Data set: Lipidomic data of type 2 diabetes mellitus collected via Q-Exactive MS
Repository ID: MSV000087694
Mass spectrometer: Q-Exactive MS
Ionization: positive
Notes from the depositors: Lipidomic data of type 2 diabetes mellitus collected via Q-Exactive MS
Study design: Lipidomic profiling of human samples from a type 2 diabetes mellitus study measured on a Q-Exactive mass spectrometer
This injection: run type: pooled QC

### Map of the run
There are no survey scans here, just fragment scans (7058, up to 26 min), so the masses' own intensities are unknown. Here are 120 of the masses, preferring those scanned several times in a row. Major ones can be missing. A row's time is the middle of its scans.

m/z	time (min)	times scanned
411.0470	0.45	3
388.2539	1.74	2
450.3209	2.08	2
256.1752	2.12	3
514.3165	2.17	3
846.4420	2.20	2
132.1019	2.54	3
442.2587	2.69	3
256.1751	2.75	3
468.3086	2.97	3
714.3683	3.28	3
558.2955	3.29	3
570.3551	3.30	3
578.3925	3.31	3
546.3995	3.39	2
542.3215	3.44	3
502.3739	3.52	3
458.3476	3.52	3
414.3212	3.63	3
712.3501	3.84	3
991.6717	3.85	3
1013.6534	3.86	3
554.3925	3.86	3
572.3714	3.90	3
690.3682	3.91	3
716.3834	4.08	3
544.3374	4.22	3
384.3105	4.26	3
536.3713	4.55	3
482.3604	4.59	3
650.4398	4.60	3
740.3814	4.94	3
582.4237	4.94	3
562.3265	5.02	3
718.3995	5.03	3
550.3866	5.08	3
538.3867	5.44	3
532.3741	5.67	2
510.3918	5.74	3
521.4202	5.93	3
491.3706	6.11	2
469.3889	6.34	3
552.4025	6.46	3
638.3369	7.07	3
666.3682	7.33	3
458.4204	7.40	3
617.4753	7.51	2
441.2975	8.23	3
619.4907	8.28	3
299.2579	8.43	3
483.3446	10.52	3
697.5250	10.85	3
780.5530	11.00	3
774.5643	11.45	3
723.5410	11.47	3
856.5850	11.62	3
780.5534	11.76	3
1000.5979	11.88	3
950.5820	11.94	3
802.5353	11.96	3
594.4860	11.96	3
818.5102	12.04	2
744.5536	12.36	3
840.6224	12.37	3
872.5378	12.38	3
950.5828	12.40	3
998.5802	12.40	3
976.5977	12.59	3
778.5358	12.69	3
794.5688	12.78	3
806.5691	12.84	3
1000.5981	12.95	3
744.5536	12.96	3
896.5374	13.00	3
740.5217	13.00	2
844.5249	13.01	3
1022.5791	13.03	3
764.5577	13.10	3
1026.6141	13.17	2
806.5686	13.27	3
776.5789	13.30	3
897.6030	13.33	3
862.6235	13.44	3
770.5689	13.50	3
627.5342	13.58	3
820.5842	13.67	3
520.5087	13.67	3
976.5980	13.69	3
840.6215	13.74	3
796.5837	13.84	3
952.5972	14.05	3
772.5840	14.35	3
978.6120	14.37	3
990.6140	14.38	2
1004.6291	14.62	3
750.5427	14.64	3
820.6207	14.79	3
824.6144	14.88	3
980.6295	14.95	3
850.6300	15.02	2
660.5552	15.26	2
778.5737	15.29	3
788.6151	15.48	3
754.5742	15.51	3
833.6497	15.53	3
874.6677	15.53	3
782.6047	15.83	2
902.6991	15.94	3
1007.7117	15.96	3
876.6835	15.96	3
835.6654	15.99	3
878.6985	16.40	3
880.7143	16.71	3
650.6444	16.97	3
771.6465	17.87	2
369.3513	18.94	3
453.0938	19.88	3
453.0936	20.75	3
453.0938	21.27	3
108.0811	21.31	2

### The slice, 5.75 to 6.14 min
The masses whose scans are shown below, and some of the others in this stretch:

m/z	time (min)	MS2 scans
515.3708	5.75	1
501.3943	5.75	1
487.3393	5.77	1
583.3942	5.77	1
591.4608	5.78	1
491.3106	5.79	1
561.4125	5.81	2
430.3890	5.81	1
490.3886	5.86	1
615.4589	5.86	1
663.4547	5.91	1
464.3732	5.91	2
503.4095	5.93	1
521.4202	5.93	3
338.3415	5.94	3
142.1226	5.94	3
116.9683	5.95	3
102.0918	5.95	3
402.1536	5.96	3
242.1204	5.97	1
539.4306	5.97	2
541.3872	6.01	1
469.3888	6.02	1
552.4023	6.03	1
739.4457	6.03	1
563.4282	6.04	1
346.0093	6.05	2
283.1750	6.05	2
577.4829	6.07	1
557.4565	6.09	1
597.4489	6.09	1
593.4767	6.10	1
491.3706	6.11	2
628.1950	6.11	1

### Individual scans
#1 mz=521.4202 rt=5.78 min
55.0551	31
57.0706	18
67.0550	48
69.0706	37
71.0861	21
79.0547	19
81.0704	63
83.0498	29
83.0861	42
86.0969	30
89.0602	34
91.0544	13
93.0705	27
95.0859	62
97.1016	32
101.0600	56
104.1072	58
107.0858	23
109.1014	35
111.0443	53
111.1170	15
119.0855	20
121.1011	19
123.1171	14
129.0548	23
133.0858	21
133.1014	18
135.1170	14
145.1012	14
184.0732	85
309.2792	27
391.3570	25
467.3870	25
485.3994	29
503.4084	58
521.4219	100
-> By mass alone: 145.1012 C11H13+, 135.1170 C10H15+, 133.1014 C10H13+, 133.0858 C6H13O3+, 129.0548 C6H9O3+, 123.1171 C9H15+, 121.1011 C9H13+, 119.0855 C9H11+, 111.1170 C8H15+, 111.0443 C6H7O2+, 109.1014 C8H13+, 107.0858 C8H11+, 104.1072 C5H14NO+, 101.0600 C5H9O2+, 97.1016 C7H13+, 95.0859 C7H11+, 93.0705 C7H9+, 91.0544 C7H7+, 89.0602 C4H9O2+, 86.0969 C5H12N+, 83.0861 C6H11+, 83.0498 C5H7O+, 81.0704 C6H9+, 79.0547 C6H7+, 71.0861 C5H11+.

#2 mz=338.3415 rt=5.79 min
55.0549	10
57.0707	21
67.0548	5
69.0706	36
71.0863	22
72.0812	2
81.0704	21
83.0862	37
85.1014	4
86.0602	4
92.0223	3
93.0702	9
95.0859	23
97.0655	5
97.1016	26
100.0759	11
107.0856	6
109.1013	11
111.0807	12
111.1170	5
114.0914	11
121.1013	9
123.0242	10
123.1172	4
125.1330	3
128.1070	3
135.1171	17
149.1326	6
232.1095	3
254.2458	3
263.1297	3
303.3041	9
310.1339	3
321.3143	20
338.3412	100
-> Ion C22H44NO+, likely [M+H]+ of C22H43NO; structure open. Confidence 0.91. Likely class: Fatty Acyls.
Peak formulas, by exact mass:
  m/z 338.3412 precursor
  m/z 149.1326 C11H17+
  m/z 135.1171 C10H15+
  m/z 128.1070 C7H14NO+
  m/z 125.1330 C9H17+
  m/z 123.1172 C9H15+
  m/z 121.1013 C9H13+
  m/z 114.0914 C6H12NO+
  m/z 111.1170 C8H15+
  m/z 111.0807 C7H11O+
  m/z 109.1013 C8H13+
  m/z 107.0856 C8H11+
  m/z 100.0759 C5H10NO+
  m/z 97.1016 C7H13+
  m/z 97.0655 C6H9O+
  m/z 95.0859 C7H11+
  m/z 93.0702 C7H9+
  m/z 86.0602 C4H8NO+
  m/z 85.1014 C6H13+
  m/z 83.0862 C6H11+
  m/z 81.0704 C6H9+
  m/z 72.0812 C4H10N+
  m/z 71.0863 C5H11+
  m/z 69.0706 C5H9+
  m/z 67.0548 C5H7+
  m/z 57.0707 C4H9+
  m/z 55.0549 C4H7+

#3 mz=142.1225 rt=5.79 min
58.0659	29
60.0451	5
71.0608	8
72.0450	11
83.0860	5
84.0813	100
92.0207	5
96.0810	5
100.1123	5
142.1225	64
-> Ion C8H16NO+, likely [M+H]+ of C8H15NO; structure open. Confidence 0.71.
Peak formulas, by exact mass:
  m/z 142.1225 precursor
  m/z 100.1123 C6H14N+
  m/z 96.0810 C6H10N+
  m/z 84.0813 C5H10N+
  m/z 83.0860 C6H11+
  m/z 72.0450 C3H6NO+
  m/z 60.0451 C2H6NO+
  m/z 58.0659 C3H8N+

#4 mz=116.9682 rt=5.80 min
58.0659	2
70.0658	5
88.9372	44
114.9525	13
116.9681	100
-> Likely inorganic or metal-containing ion. Confidence 0.80.

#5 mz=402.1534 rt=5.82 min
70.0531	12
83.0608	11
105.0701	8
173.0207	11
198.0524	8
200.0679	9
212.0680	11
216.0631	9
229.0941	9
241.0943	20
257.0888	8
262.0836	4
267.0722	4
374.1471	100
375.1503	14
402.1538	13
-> By mass alone: 105.0701 C8H9+, 83.0608 C4H7N2+.

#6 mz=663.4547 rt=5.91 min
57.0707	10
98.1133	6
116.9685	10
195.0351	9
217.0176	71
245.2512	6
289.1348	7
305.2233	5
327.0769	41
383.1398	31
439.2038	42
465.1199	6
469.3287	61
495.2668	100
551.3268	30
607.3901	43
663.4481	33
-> The ion is C42H64O4P+. A better scan would help confirm this.

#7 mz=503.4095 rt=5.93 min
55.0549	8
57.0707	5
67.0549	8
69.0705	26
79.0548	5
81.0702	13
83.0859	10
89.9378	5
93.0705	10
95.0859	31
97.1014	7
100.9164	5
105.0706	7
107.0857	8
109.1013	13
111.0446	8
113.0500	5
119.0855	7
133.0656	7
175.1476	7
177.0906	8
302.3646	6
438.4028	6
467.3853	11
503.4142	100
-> Ranked ion formulas (unconfirmed): C32H55O4+, score 0.82. If right, neutral C32H54O4, [M+H]+. If C32H55O4+: assigned ions: 177.0906 C11H13O2+, 133.0656 C9H9O+, 119.0855 C9H11+, 111.0446 C6H7O2+, 109.1013 C8H13+, 107.0857 C8H11+, 105.0706 C8H9+, 97.1014 C7H13+, 95.0859 C7H11+, 93.0705 C7H9+, 83.0859 C6H11+, 81.0702 C6H9+, 79.0548 C6H7+, 69.0705 C5H9+, 67.0549 C5H7+, 57.0707 C4H9+, 55.0549 C4H7+.

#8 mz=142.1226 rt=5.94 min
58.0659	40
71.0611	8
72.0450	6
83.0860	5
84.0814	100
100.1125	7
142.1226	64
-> Ion C8H16NO+, likely [M+H]+ of C8H15NO; structure open. Confidence 0.72.
Peak formulas, by exact mass:
  m/z 142.1226 precursor
  m/z 100.1125 C6H14N+
  m/z 84.0814 C5H10N+
  m/z 83.0860 C6H11+
  m/z 72.0450 C3H6NO+
  m/z 58.0659 C3H8N+

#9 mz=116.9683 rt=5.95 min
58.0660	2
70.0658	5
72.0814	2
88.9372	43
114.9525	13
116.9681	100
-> Likely inorganic or metal-containing ion. Confidence 0.80.

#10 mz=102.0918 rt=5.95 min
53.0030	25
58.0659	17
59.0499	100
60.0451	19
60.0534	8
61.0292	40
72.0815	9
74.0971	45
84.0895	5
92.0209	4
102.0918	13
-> Tentative composition C5H12NO+. Confidence 0.90.
Peak formulas, by exact mass:
  m/z 102.0918 precursor
  m/z 74.0971 C4H12N+
  m/z 72.0815 C4H10N+
  m/z 60.0451 C2H6NO+
  m/z 59.0499 C3H7O+
  m/z 58.0659 C3H8N+

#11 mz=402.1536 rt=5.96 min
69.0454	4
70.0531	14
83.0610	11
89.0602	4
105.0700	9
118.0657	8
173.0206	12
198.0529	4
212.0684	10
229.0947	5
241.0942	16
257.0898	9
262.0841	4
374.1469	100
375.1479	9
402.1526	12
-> By mass alone: 118.0657 C8H8N+, 105.0700 C8H9+, 83.0610 C4H7N2+.

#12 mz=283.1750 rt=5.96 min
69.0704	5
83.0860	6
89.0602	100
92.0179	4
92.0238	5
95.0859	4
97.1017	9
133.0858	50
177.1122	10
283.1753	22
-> Likely Hexaethylene glycol, OCCOCCOCCOCCOCCOCCO or a close isomer (C12H26O7, [M+H]+). Confidence 0.74. Likely class: Organooxygen compounds.
Peak formulas, by exact mass:
  m/z 283.1753 precursor
  m/z 177.1122 C8H17O4+
  m/z 133.0858 C6H13O3+
  m/z 97.1017 C7H13+
  m/z 95.0859 C7H11+
  m/z 89.0602 C4H9O2+
  m/z 83.0860 C6H11+
  m/z 69.0704 C5H9+
Structure candidates for C12H26O7 [M+H]+, most likely first:
  Hexaethylene glycol, OCCOCCOCCOCCOCCOCCO, p=0.45
  none of these, p=0.55

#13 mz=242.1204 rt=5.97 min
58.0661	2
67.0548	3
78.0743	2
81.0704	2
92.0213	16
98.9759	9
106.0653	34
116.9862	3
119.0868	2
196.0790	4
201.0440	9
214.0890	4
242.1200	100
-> Losses from the precursor: C2H4 to 214.0890, C2H6O to 196.0790. By mass alone: 106.0653 C7H8N+, 81.0704 C6H9+, 67.0548 C5H7+.

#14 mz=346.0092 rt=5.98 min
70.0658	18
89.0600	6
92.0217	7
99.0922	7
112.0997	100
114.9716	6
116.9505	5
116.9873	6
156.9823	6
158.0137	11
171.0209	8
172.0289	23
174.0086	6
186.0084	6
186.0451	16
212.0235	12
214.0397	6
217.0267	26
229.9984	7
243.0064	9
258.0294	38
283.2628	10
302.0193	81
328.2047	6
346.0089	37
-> Losses from the precursor: CO2 to 302.0193. By mass alone: 99.0922 C5H11N2+, 89.0600 C4H9O2+, 70.0658 C4H8N+.

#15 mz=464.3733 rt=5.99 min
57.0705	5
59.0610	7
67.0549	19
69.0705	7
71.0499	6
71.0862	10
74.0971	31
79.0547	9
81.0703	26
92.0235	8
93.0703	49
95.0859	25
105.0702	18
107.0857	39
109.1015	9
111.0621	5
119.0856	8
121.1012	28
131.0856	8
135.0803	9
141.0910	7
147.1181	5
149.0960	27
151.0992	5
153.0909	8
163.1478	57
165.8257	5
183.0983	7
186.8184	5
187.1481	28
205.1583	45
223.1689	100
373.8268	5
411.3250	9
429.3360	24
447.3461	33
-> Tentative composition C28H50NO4+. Confidence 0.50.
Peak formulas, by exact mass:
  m/z 223.1689 C14H23O2+
  m/z 205.1583 C14H21O+
  m/z 187.1481 C14H19+
  m/z 163.1478 C12H19+
  m/z 153.0909 C9H13O2+
  m/z 149.0960 C10H13O+
  m/z 147.1181 C11H15+
  m/z 141.0910 C8H13O2+
  m/z 135.0803 C9H11O+
  m/z 131.0856 C10H11+
  m/z 121.1012 C9H13+
  m/z 119.0856 C9H11+
  m/z 109.1015 C8H13+
  m/z 107.0857 C8H11+
  m/z 105.0702 C8H9+
  m/z 95.0859 C7H11+
  m/z 93.0703 C7H9+
  m/z 81.0703 C6H9+
  m/z 79.0547 C6H7+
  m/z 74.0971 C4H12N+
  m/z 71.0862 C5H11+
  m/z 71.0499 C4H7O+
  m/z 69.0705 C5H9+
  m/z 67.0549 C5H7+
  m/z 57.0705 C4H9+

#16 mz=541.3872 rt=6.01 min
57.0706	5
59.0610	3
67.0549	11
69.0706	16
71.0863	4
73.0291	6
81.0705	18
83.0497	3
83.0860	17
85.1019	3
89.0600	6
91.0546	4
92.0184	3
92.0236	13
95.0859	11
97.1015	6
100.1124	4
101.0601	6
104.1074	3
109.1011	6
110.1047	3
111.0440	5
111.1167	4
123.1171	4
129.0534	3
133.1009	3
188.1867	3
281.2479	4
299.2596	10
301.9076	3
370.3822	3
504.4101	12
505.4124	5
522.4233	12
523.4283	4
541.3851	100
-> By mass alone: 123.1171 C9H15+, 111.1167 C8H15+, 111.0440 C6H7O2+, 109.1011 C8H13+, 104.1074 C5H14NO+, 101.0601 C5H9O2+, 100.1124 C6H14N+, 97.1015 C7H13+, 95.0859 C7H11+, 91.0546 C7H7+, 89.0600 C4H9O2+, 85.1019 C6H13+, 83.0860 C6H11+, 83.0497 C5H7O+, 81.0705 C6H9+, 73.0291 C3H5O2+, 69.0706 C5H9+, 67.0549 C5H7+, 59.0610 C2H7N2+, 57.0706 C4H9+.

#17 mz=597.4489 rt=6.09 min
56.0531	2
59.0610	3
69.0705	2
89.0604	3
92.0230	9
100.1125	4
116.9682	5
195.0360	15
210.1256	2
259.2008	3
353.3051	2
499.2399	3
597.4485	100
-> The ion is C36H62NaO5+. This ion alone may not settle the call.

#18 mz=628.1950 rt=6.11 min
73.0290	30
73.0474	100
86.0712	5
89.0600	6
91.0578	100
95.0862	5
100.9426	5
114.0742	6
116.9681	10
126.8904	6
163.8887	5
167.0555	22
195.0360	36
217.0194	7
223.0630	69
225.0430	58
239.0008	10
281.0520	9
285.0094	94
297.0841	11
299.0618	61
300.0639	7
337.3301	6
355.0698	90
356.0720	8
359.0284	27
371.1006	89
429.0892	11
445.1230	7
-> Likely siloxane background ion. Confidence 0.95.

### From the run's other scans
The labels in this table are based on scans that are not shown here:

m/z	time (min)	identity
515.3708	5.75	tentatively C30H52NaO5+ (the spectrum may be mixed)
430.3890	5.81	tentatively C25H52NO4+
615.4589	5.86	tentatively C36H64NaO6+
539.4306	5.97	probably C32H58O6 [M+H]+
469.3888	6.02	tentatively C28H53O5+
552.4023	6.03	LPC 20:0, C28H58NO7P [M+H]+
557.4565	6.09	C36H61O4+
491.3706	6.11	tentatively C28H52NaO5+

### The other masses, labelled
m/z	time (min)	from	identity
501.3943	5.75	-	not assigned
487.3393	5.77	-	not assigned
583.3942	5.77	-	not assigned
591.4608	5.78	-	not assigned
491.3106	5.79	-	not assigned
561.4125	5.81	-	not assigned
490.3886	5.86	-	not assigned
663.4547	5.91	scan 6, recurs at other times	probably C42H64O4P+ (perhaps background, or a peak's tail)
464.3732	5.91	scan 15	tentatively C28H50NO4+
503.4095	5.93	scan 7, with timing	probably [M+H-2H2O]+ of the molecule that gives 539.4306 (C32H58O6)
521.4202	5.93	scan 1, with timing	probably [M+H-H2O]+ of the molecule that gives 539.4306 (C32H58O6)
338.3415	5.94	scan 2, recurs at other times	probably C22H43NO [M+H]+ (perhaps background, or a peak's tail)
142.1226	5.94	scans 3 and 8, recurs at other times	probably C8H15NO [M+H]+ (perhaps background, or a peak's tail)
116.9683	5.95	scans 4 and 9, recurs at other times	probably an inorganic or metal-containing ion (perhaps background, or a peak's tail)
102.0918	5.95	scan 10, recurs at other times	tentatively C5H12NO+ (perhaps background, or a peak's tail)
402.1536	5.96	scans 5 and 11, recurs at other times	not assigned (perhaps background, or a peak's tail)
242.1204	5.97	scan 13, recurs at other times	not assigned (perhaps background, or a peak's tail)
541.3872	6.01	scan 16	not assigned
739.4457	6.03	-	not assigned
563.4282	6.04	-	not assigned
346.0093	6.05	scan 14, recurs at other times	not assigned (perhaps background, or a peak's tail)
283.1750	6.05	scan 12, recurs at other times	likely Hexaethylene glycol or an isomer, C12H26O7 [M+H]+, usually a lab contaminant (perhaps background, or a peak's tail)
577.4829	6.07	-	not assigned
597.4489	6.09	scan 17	probably C36H62NaO5+
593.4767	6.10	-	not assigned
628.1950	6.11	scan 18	probably a siloxane background ion

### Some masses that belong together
- At 5.97 min, 3 masses probably come from one molecule, C32H58O6: 539.4306 [M+H]+, 521.4202 [M+H-H2O]+ and 503.4095 [M+H-2H2O]+.